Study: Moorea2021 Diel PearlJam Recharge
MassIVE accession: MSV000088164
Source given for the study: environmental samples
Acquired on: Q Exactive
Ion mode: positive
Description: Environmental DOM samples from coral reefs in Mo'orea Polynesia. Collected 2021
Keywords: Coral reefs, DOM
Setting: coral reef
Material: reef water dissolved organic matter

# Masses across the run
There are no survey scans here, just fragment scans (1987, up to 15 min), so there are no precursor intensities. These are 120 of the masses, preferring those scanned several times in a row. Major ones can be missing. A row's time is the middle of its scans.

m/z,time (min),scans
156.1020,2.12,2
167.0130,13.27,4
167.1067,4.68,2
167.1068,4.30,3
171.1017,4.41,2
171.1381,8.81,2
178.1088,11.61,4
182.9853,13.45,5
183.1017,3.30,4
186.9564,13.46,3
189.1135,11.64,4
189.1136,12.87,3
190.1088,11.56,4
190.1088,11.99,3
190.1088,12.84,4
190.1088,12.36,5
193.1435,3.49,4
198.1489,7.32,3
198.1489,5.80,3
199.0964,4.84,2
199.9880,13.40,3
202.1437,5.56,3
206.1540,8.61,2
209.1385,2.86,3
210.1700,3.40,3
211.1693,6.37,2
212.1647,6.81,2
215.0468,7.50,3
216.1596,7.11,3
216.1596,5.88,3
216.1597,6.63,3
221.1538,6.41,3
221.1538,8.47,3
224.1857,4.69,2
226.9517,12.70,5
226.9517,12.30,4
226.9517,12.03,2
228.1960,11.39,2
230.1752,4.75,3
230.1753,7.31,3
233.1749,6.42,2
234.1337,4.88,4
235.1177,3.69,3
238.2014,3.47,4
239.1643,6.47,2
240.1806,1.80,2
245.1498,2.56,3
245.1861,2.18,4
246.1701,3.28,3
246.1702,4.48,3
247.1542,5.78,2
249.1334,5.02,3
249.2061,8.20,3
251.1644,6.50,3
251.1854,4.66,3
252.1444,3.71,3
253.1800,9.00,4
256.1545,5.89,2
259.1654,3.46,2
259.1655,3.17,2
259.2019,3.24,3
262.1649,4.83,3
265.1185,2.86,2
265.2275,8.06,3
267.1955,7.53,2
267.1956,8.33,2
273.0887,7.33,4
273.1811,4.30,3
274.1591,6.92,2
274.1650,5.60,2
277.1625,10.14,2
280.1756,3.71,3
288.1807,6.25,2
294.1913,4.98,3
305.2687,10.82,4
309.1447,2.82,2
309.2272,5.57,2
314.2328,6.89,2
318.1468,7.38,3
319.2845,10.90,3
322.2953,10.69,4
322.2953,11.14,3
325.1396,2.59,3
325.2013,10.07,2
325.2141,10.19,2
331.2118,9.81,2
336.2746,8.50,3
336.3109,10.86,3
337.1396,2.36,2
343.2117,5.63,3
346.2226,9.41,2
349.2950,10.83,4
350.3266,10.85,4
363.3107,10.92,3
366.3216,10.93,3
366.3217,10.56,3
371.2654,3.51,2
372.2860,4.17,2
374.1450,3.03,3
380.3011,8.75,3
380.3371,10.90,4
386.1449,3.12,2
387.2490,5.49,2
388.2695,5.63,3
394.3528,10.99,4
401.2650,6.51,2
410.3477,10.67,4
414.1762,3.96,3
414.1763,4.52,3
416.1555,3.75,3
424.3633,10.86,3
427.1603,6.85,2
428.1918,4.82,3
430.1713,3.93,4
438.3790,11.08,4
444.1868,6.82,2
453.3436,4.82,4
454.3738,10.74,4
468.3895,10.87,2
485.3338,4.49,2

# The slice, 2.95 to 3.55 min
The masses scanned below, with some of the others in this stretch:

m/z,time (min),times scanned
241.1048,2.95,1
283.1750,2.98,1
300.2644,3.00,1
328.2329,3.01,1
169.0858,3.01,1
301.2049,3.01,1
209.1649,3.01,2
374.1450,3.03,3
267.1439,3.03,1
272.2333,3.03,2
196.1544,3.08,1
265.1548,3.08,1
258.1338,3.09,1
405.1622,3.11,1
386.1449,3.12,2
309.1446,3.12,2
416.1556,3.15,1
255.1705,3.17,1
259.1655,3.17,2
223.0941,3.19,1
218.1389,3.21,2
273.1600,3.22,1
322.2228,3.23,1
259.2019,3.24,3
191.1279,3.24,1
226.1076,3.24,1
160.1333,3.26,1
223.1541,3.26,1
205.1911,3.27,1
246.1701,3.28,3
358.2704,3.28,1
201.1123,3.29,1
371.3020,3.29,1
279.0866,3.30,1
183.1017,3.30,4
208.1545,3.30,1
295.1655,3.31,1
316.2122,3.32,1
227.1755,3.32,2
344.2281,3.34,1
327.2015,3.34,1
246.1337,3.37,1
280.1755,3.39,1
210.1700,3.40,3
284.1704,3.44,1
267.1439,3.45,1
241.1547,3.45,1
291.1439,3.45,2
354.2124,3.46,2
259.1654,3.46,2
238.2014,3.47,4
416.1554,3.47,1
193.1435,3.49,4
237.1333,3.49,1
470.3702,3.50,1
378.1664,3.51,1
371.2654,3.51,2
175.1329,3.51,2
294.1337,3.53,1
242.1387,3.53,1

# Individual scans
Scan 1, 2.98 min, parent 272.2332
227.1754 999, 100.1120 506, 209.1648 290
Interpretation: Ion formula probably C14H30N3O2+. A better scan would help confirm this.
Annotated peaks:
227.1754 C12H23N2O2+ (C2H7N lost)
209.1648 C12H21N2O+
100.1120 C6H14N+

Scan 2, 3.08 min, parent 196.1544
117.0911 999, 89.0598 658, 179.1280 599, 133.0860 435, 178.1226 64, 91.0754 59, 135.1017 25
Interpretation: [M+NH4]+ of C8H18O4, probably 2-[2-(2-Ethoxyethoxy)ethoxy]ethanol, CCOCCOCCOCCO. Likely class: Organooxygen compounds.
Annotated peaks:
179.1280 C8H19O4+ (NH3 lost)
133.0860 C6H13O3+
117.0911 C6H13O2+ from *CCOCCOCC
91.0754 C4H11O2+
89.0598 C4H9O2+
Possible structures for C8H18O4 [M+NH4]+ (probability):
2-[2-(2-Ethoxyethoxy)ethoxy]ethanol, CCOCCOCCOCCO (74%)
something else (26%)

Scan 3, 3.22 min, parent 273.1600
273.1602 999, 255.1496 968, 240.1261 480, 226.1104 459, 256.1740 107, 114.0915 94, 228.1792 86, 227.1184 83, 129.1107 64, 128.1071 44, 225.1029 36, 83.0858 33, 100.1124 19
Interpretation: C16H21N2O2+; most likely C16H20N2O2 as [M+H]+. No structure assigned.
Annotated peaks:
273.1602 C16H21N2O2+ (precursor)
255.1496 C16H19N2O+ (H2O lost)
240.1261 C15H16N2O+•
227.1184 C14H15N2O+ (C2H6O lost)
226.1104 C14H14N2O+•
128.1071 C7H14NO+
114.0915 C6H12NO+

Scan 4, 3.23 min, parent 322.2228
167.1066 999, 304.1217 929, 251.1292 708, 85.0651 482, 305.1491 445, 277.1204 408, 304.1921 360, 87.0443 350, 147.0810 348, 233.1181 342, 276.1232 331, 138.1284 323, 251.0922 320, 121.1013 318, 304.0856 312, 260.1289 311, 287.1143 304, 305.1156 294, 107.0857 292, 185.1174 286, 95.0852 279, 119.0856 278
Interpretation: Ion formula probably C15H32NO6+. The call may need more than this one scan.

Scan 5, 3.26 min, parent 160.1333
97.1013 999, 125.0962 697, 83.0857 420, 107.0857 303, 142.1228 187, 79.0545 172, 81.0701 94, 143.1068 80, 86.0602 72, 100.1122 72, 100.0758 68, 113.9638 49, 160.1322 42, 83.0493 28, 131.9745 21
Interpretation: The ion is C8H18NO2+.
Annotated peaks:
160.1322 C8H18NO2+ (precursor)
143.1068 C8H15O2+ (NH3 lost)
142.1228 C8H16NO+ (H2O lost)
125.0962 C8H13O+ (H2O + NH3 lost)
107.0857 C8H11+ (2 H2O + NH3 lost)
100.1122 C6H14N+ (C2H4O2 lost)
100.0758 C5H10NO+ (C3H8O lost)
97.1013 C7H13+ (CH5NO2 lost)
86.0602 C4H8NO+ (C4H10O lost)
83.0857 C6H11+ (C2H7NO2 lost)
81.0701 C6H9+
79.0545 C6H7+

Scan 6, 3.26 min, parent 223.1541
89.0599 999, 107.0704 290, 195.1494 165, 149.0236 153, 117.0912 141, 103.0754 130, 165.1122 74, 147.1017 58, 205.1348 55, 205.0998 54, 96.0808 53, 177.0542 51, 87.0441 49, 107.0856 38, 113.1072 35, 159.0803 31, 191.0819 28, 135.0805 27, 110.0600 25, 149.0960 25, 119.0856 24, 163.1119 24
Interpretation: C10H23O5+; most likely C10H22O5 as [M+H]+. No structure assigned. Likely class: Organooxygen compounds.
Annotated peaks:
165.1122 C7H17O4+ (C3H6O lost)
147.1017 C7H15O3+ (C3H8O2 lost)
117.0912 C6H13O2+
107.0704 C4H11O3+
103.0754 C5H11O2+
89.0599 C4H9O2+
87.0441 C4H7O2+
Possible structures for C10H22O5 [M+H]+ (probability):
CC(O)COC(C)COCCOCCO (in silico) (16%)
2-[2-[2-(2-hydroxyethoxy)ethoxy]propoxy]propan-1-ol, CC(CO)OCC(C)OCCOCCO (8%)
CC(CO)OC(C)COCCOCCO (in silico) (3%)
something else (73%)

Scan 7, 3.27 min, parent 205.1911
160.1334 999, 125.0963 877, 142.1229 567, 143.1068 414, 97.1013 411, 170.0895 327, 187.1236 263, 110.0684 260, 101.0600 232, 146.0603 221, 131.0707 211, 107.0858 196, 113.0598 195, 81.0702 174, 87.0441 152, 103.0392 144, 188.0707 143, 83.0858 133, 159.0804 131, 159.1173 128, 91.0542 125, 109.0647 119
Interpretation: The ion is C10H25N2O2+.

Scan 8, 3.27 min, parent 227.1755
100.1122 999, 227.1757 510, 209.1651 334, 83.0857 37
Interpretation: The ion is C12H23N2O2+.
Annotated peaks:
227.1757 C12H23N2O2+ (precursor)
209.1651 C12H21N2O+ (H2O lost)
100.1122 C6H14N+

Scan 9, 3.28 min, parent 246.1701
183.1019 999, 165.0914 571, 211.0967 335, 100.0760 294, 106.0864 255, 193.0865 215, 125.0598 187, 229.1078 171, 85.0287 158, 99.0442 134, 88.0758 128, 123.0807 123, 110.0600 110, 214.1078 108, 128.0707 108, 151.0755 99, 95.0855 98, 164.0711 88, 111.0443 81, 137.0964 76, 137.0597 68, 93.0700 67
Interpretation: The ion is C12H24NO4+.
Annotated peaks:
183.1019 C10H15O3+
165.0914 C10H13O2+
151.0755 C9H11O2+
137.0964 C9H13O+
125.0598 C7H9O2+
123.0807 C8H11O+
111.0443 C6H7O2+
99.0442 C5H7O2+
95.0855 C7H11+
93.0700 C7H9+
85.0287 C4H5O2+

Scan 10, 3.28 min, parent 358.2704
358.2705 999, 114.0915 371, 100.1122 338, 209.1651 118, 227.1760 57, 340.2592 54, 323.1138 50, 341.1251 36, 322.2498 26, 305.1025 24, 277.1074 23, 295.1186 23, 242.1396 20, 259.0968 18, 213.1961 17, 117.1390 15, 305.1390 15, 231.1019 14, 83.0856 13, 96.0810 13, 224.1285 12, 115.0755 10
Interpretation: C18H36N3O4+; most likely C18H35N3O4 as [M+H]+. No structure assigned. Likely class: Fatty Acyls.
Annotated peaks:
358.2705 C18H36N3O4+ (precursor)
340.2592 C18H34N3O3+ (H2O lost)
322.2498 C18H32N3O2+ (2 H2O lost)
242.1396 C12H20NO4+
227.1760 C12H23N2O2+
213.1961 C12H25N2O+
209.1651 C12H21N2O+
117.1390 C6H17N2+
114.0915 C6H12NO+
100.1122 C6H14N+
Possible structures for C18H35N3O4 [M+H]+ (probability):
6-[6-(6-aminohexanoylamino)hexanoylamino]hexanoic acid, NCCCCCC(=O)NCCCCCC(=O)NCCCCCC(=O)O (6%)
NCCCCCCNC(=O)CCCCC(=O)NCCCCCC(=O)O (in silico) (5%)
something else (89%)

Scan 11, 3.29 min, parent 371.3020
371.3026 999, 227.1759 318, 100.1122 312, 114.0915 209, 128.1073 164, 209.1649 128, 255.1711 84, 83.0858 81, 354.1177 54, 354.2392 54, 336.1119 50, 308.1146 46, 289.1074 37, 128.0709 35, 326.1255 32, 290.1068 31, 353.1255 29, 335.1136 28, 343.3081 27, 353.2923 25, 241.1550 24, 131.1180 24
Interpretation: C19H39N4O3+; most likely C19H38N4O3 as [M+H]+. No structure assigned.
Annotated peaks:
371.3026 C19H39N4O3+ (precursor)
353.2923 C19H37N4O2+ (H2O lost)
343.3081 C18H39N4O2+ (CO lost)
255.1711 C13H23N2O3+
241.1550 C12H21N2O3+
227.1759 C12H23N2O2+
209.1649 C12H21N2O+
131.1180 C6H15N2O+
128.1073 C7H14NO+
128.0709 C6H10NO2+
114.0915 C6H12NO+
100.1122 C6H14N+
83.0858 C6H11+

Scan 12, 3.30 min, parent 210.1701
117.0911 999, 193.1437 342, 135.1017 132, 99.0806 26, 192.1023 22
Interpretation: C9H24NO4+; most likely C9H20O4 as [M+NH4]+. No structure assigned. Likely class: Organooxygen compounds.
Annotated peaks:
193.1437 C9H21O4+ (NH3 lost)
135.1017 C6H15O3+ (C3H9NO lost)
117.0911 C6H13O2+
Possible structures for C9H20O4 [M+NH4]+ (probability):
1-[2-(2-hydroxypropoxy)propoxy]propan-2-ol, CC(O)COCC(C)OCC(C)O (12%)
3-[3-(3-hydroxypropoxy)propoxy]propan-1-ol, OCCCOCCCOCCCO (8%)
something else (80%)

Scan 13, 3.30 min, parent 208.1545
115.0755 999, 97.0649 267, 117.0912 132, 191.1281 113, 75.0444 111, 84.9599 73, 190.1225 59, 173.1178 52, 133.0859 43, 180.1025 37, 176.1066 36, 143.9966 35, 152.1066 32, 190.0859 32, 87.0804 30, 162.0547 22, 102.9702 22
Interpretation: C9H22NO4+; most likely C9H18O4 as [M+NH4]+. No structure assigned.
Annotated peaks:
191.1281 C9H19O4+ (NH3 lost)
173.1178 C9H17O3+ (H2O + NH3 lost)
133.0859 C6H13O3+ (C3H9NO lost)
117.0912 C6H13O2+ (C3H9NO2 lost)
115.0755 C6H11O2+
97.0649 C6H9O+
75.0444 C3H7O2+

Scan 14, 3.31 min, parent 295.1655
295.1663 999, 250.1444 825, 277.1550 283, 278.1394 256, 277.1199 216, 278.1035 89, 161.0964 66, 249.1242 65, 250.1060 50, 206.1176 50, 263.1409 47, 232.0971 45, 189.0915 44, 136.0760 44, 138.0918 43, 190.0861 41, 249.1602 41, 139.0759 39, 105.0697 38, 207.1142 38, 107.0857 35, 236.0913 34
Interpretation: The ion is C15H23N2O4+.
Annotated peaks:
295.1663 C15H23N2O4+ (precursor)
278.1394 C15H20NO4+ (NH3 lost)
277.1550 C15H21N2O3+ (H2O lost)
250.1444 C14H20NO3+ (CH3NO lost)
249.1602 C14H21N2O2+ (CH2O2 lost)
249.1242 C13H17N2O3+ (C2H6O lost)
236.0913 C12H14NO4+ (C3H9N lost)
232.0971 C13H14NO3+
206.1176 C12H16NO2+ (C3H7NO2 lost)
190.0861 C11H12NO2+
189.0915 C12H13O2+
161.0964 C11H13O+
139.0759 C8H11O2+
138.0918 C8H12NO+
136.0760 C8H10NO+
107.0857 C8H11+
105.0697 C8H9+

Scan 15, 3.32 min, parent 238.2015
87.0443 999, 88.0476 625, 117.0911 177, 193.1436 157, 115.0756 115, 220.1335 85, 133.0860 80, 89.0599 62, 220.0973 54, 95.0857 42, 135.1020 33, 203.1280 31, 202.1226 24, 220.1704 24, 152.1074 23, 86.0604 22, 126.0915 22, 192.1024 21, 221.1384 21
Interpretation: C11H28NO4+; most likely C11H24O4 as [M+NH4]+. No structure assigned. A better scan would help confirm this.
Annotated peaks:
193.1436 C9H21O4+ (C2H7N lost)
117.0911 C6H13O2+
115.0756 C6H11O2+
95.0857 C7H11+
89.0599 C4H9O2+
87.0443 C4H7O2+

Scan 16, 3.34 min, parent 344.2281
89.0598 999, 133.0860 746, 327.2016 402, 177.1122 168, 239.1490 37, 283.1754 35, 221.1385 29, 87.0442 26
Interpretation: [M+NH4]+ of C14H30O8: heptaethylene glycol, OCCOCCOCCOCCOCCOCCOCCO. Likely class: Organooxygen compounds.
Annotated peaks:
327.2016 C14H31O8+ (NH3 lost)
177.1122 C8H17O4+ from *CCOCCOCCOCCO
133.0860 C6H13O3+ from *CCOCCOCCO
89.0598 C4H9O2+ from *CCOCCO
Possible structures for C14H30O8 [M+NH4]+ (probability):
heptaethylene glycol, OCCOCCOCCOCCOCCOCCOCCO (96%)
something else (4%)

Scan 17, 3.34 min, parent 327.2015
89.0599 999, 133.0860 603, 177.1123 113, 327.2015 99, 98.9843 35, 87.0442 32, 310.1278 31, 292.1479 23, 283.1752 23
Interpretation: Elutes with scan 16, and together they fit one molecule, C14H30O8, as [M+NH4]+ there and [M+H]+ here. The ion is then C14H31O8+.
Annotated peaks:
327.2015 C14H31O8+ (precursor)
177.1123 C8H17O4+
133.0860 C6H13O3+
89.0599 C4H9O2+

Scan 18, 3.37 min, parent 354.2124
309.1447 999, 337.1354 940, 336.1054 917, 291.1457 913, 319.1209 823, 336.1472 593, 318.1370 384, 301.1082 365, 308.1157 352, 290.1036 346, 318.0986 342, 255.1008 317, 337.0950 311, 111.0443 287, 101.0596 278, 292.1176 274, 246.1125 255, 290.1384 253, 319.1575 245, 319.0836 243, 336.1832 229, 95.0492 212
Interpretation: C15H32NO8+; most likely C15H28O8 as [M+NH4]+. No structure assigned.

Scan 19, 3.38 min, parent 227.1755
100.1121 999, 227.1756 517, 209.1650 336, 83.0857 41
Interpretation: The ion is C12H23N2O2+.
Annotated peaks:
227.1756 C12H23N2O2+ (precursor)
209.1650 C12H21N2O+ (H2O lost)
100.1121 C6H14N+
83.0857 C6H11+

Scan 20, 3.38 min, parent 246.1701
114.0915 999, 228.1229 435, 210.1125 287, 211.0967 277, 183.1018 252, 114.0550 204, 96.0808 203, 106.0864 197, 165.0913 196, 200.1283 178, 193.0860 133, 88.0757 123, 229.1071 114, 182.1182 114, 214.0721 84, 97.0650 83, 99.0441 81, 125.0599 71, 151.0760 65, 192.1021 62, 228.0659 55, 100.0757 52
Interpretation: The ion is C12H24NO4+.
Annotated peaks:
200.1283 C10H18NO3+ (C2H6O lost)
183.1018 C10H15O3+
182.1182 C10H16NO2+
165.0913 C10H13O2+
151.0760 C9H11O2+
125.0599 C7H9O2+
114.0915 C6H12NO+
114.0550 C5H8NO2+
106.0864 C4H12NO2+
100.0757 C5H10NO+
99.0441 C5H7O2+
97.0650 C6H9O+
96.0808 C6H10N+
88.0757 C4H10NO+

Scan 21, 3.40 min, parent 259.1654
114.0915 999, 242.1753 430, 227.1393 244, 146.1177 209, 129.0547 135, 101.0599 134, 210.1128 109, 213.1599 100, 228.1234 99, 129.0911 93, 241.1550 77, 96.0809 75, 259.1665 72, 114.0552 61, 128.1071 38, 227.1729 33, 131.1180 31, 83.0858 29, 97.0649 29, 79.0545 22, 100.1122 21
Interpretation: C12H23N2O4+; most likely C12H22N2O4 as [M+H]+. No structure assigned. Likely class: Fatty Acyls.
Annotated peaks:
259.1665 C12H23N2O4+ (precursor)
241.1550 C12H21N2O3+ (H2O lost)
228.1234 C11H18NO4+ (CH5N lost)
227.1393 C11H19N2O3+ (CH4O lost)
213.1599 C11H21N2O2+ (CH2O2 lost)
210.1128 C11H16NO3+
146.1177 C7H16NO2+
129.0911 C7H13O2+
129.0547 C6H9O3+
114.0915 C6H12NO+
114.0552 C5H8NO2+
101.0599 C5H9O2+
96.0809 C6H10N+

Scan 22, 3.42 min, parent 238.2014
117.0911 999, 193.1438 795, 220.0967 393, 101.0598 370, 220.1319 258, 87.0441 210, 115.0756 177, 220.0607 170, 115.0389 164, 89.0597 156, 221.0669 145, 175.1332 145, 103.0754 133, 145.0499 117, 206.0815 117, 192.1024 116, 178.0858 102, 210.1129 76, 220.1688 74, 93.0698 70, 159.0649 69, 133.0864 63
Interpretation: C11H28NO4+; most likely C11H24O4 as [M+NH4]+. No structure assigned. A better scan would help confirm this.
Annotated peaks:
193.1438 C9H21O4+ (C2H7N lost)
175.1332 C9H19O3+
117.0911 C6H13O2+
115.0756 C6H11O2+
103.0754 C5H11O2+
101.0598 C5H9O2+
93.0698 C7H9+
89.0597 C4H9O2+
87.0441 C4H7O2+

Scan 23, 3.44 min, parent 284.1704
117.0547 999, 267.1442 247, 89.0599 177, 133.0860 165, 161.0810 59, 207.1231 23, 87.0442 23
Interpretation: [M+NH4]+ of C11H22O7; best candidate, uncertain: COC(=O)COCCOCCOCCOCCO. Likely class: Carboxylic acids and derivatives.
Annotated peaks:
267.1442 C11H23O7+ (NH3 lost)
133.0860 C6H13O3+
117.0547 C5H9O3+
89.0599 C4H9O2+
Possible structures for C11H22O7 [M+NH4]+ (probability):
COC(=O)COCCOCCOCCOCCO (69%)
something else (31%)

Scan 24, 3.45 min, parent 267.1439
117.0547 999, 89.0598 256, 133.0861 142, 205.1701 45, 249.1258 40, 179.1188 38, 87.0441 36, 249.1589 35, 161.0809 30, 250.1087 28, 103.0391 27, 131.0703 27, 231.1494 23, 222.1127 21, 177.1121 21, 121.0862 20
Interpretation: Appears at about the same time as scan 23, and together they fit one molecule, C11H22O7, as [M+NH4]+ there and [M+H]+ here. The ion is then C11H23O7+.
Annotated peaks:
133.0861 C6H13O3+
117.0547 C5H9O3+
89.0598 C4H9O2+
Possible structures for C11H22O7 [M+H]+ (probability):
COC(=O)COCCOCCOCCOCCO (22%)
something else (78%)

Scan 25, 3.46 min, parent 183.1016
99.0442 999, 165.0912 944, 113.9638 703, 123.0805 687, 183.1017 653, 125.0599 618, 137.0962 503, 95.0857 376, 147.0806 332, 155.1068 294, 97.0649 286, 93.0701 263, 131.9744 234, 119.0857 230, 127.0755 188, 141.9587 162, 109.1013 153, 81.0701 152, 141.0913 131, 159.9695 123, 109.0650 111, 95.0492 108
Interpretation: C10H15O3+; most likely C10H14O3 as [M+H]+. No structure assigned.
Annotated peaks:
183.1017 C10H15O3+ (precursor)
165.0912 C10H13O2+ (H2O lost)
155.1068 C9H15O2+ (CO lost)
147.0806 C10H11O+ (2 H2O lost)
141.0913 C8H13O2+ (C2H2O lost)
137.0962 C9H13O+ (CH2O2 lost)
127.0755 C7H11O2+ (C3H4O lost)
125.0599 C7H9O2+ (C3H6O lost)
123.0805 C8H11O+ (C2H4O2 lost)
119.0857 C9H11+ (CH2O2 + H2O lost)
109.1013 C8H13+ (C2H2O3 lost)
109.0650 C7H9O+ (C3H6O2 lost)
99.0442 C5H7O2+ (C5H8O lost)
97.0649 C6H9O+ (C4H6O2 lost)
95.0857 C7H11+ (C3H4O3 lost)
95.0492 C6H7O+ (C4H8O2 lost)
93.0701 C7H9+ (C3H6O3 lost)
81.0701 C6H9+

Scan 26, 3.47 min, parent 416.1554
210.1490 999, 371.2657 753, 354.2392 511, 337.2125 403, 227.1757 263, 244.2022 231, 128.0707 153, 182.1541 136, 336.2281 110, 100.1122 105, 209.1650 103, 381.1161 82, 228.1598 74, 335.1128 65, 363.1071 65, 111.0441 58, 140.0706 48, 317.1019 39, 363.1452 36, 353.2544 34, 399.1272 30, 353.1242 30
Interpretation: Ion formula probably C18H26NO10+. Some main peaks are unassigned, so the spectrum may be mixed.

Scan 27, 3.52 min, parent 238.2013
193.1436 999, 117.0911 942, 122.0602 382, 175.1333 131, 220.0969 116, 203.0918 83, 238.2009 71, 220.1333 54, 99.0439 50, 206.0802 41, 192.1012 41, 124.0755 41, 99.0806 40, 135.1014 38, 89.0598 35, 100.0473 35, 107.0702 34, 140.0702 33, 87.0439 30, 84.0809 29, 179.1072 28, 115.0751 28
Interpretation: C11H28NO4+; most likely C11H24O4 as [M+NH4]+. No structure assigned.
Annotated peaks:
238.2009 C11H28NO4+ (precursor)
193.1436 C9H21O4+ (C2H7N lost)
175.1333 C9H19O3+
117.0911 C6H13O2+
99.0439 C5H7O2+

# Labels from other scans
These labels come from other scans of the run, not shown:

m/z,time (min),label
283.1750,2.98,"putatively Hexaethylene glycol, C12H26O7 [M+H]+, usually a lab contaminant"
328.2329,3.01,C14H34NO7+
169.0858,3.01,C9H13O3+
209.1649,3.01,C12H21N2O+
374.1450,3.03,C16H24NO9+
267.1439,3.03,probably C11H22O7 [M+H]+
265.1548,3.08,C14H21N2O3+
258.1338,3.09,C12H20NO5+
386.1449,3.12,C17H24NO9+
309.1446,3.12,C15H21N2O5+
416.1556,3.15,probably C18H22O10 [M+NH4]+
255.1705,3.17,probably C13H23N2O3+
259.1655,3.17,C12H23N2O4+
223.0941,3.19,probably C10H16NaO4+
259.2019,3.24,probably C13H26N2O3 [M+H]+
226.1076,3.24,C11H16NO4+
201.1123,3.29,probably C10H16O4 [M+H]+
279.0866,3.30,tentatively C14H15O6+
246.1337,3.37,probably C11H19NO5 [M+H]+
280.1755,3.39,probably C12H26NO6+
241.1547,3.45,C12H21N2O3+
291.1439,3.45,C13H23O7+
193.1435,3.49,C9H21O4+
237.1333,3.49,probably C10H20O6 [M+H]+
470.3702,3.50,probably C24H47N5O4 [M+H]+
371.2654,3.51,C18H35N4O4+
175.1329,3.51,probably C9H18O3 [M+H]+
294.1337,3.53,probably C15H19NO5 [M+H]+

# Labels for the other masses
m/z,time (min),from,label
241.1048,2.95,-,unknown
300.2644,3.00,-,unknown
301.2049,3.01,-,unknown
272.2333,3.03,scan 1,tentatively C14H30N3O2+
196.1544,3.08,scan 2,"likely 2-[2-(2-Ethoxyethoxy)ethoxy]ethanol, C8H18O4 [M+NH4]+, usually a lab contaminant"
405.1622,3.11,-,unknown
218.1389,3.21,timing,probably [M+NH4]+ of the molecule that gives 201.1123 (C10H16O4)
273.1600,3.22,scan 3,probably C16H20N2O2 [M+H]+
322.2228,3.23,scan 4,tentatively C15H32NO6+
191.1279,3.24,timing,probably [M+H]+ of the molecule that gives 208.1545 (C9H18O4)
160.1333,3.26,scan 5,C8H18NO2+
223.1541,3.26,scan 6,probably C10H22O5 [M+H]+
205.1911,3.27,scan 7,probably C10H25N2O2+
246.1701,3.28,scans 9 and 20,C12H24NO4+
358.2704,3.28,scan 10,probably C18H35N3O4 [M+H]+
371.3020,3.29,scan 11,probably C19H38N4O3 [M+H]+
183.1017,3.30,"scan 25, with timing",probably [M+H-H2O]+ of the molecule that gives 201.1123 (C10H16O4)
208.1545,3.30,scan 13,probably C9H18O4 [M+NH4]+
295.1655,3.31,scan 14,C15H23N2O4+
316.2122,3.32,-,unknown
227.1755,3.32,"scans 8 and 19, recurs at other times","C12H23N2O2+ (perhaps background, or a peak's tail)"
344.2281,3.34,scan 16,"heptaethylene glycol, C14H30O8 [M+NH4]+, usually a lab contaminant"
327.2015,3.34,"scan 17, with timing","probably [M+H]+ of the molecule that gives 344.2281 (heptaethylene glycol), usually a lab contaminant"
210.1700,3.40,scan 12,probably C9H20O4 [M+NH4]+
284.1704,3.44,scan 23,"tentatively COC(=O)COCCOCCOCCOCCO, C11H22O7 [M+NH4]+, usually a lab contaminant"
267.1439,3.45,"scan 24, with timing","probably [M+H]+ of the molecule that gives 284.1704 (tentatively COC(=O)COCCOCCOCCOCCO), usually a lab contaminant"
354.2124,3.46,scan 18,probably C15H28O8 [M+NH4]+
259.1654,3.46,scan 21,probably C12H22N2O4 [M+H]+
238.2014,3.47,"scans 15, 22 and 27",probably C11H24O4 [M+NH4]+
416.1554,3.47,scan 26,tentatively C18H26NO10+ (the spectrum may be mixed)
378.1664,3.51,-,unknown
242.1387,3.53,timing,probably [M+H-NH3]+ of the molecule that gives 259.1654 (C12H22N2O4)

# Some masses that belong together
- At 3.29 min, 3 masses probably come from one molecule, C10H16O4: 201.1123 [M+H]+, 218.1389 [M+NH4]+ and 183.1017 [M+H-H2O]+.
- At 3.30 min, 2 masses probably come from one molecule, C9H18O4: 208.1545 [M+NH4]+ and 191.1279 [M+H]+.
- At 3.34 min, 2 masses probably come from one molecule, heptaethylene glycol (C14H30O8), usually a lab contaminant: 344.2281 [M+NH4]+ and 327.2015 [M+H]+.
- At 3.44 min, 2 masses probably come from one molecule, tentatively COC(=O)COCCOCCOCCOCCO (C11H22O7), usually a lab contaminant: 284.1704 [M+NH4]+ and 267.1439 [M+H]+.
- At 3.46 min, 2 masses probably come from one molecule, C12H22N2O4: 259.1654 [M+H]+ and 242.1387 [M+H-NH3]+.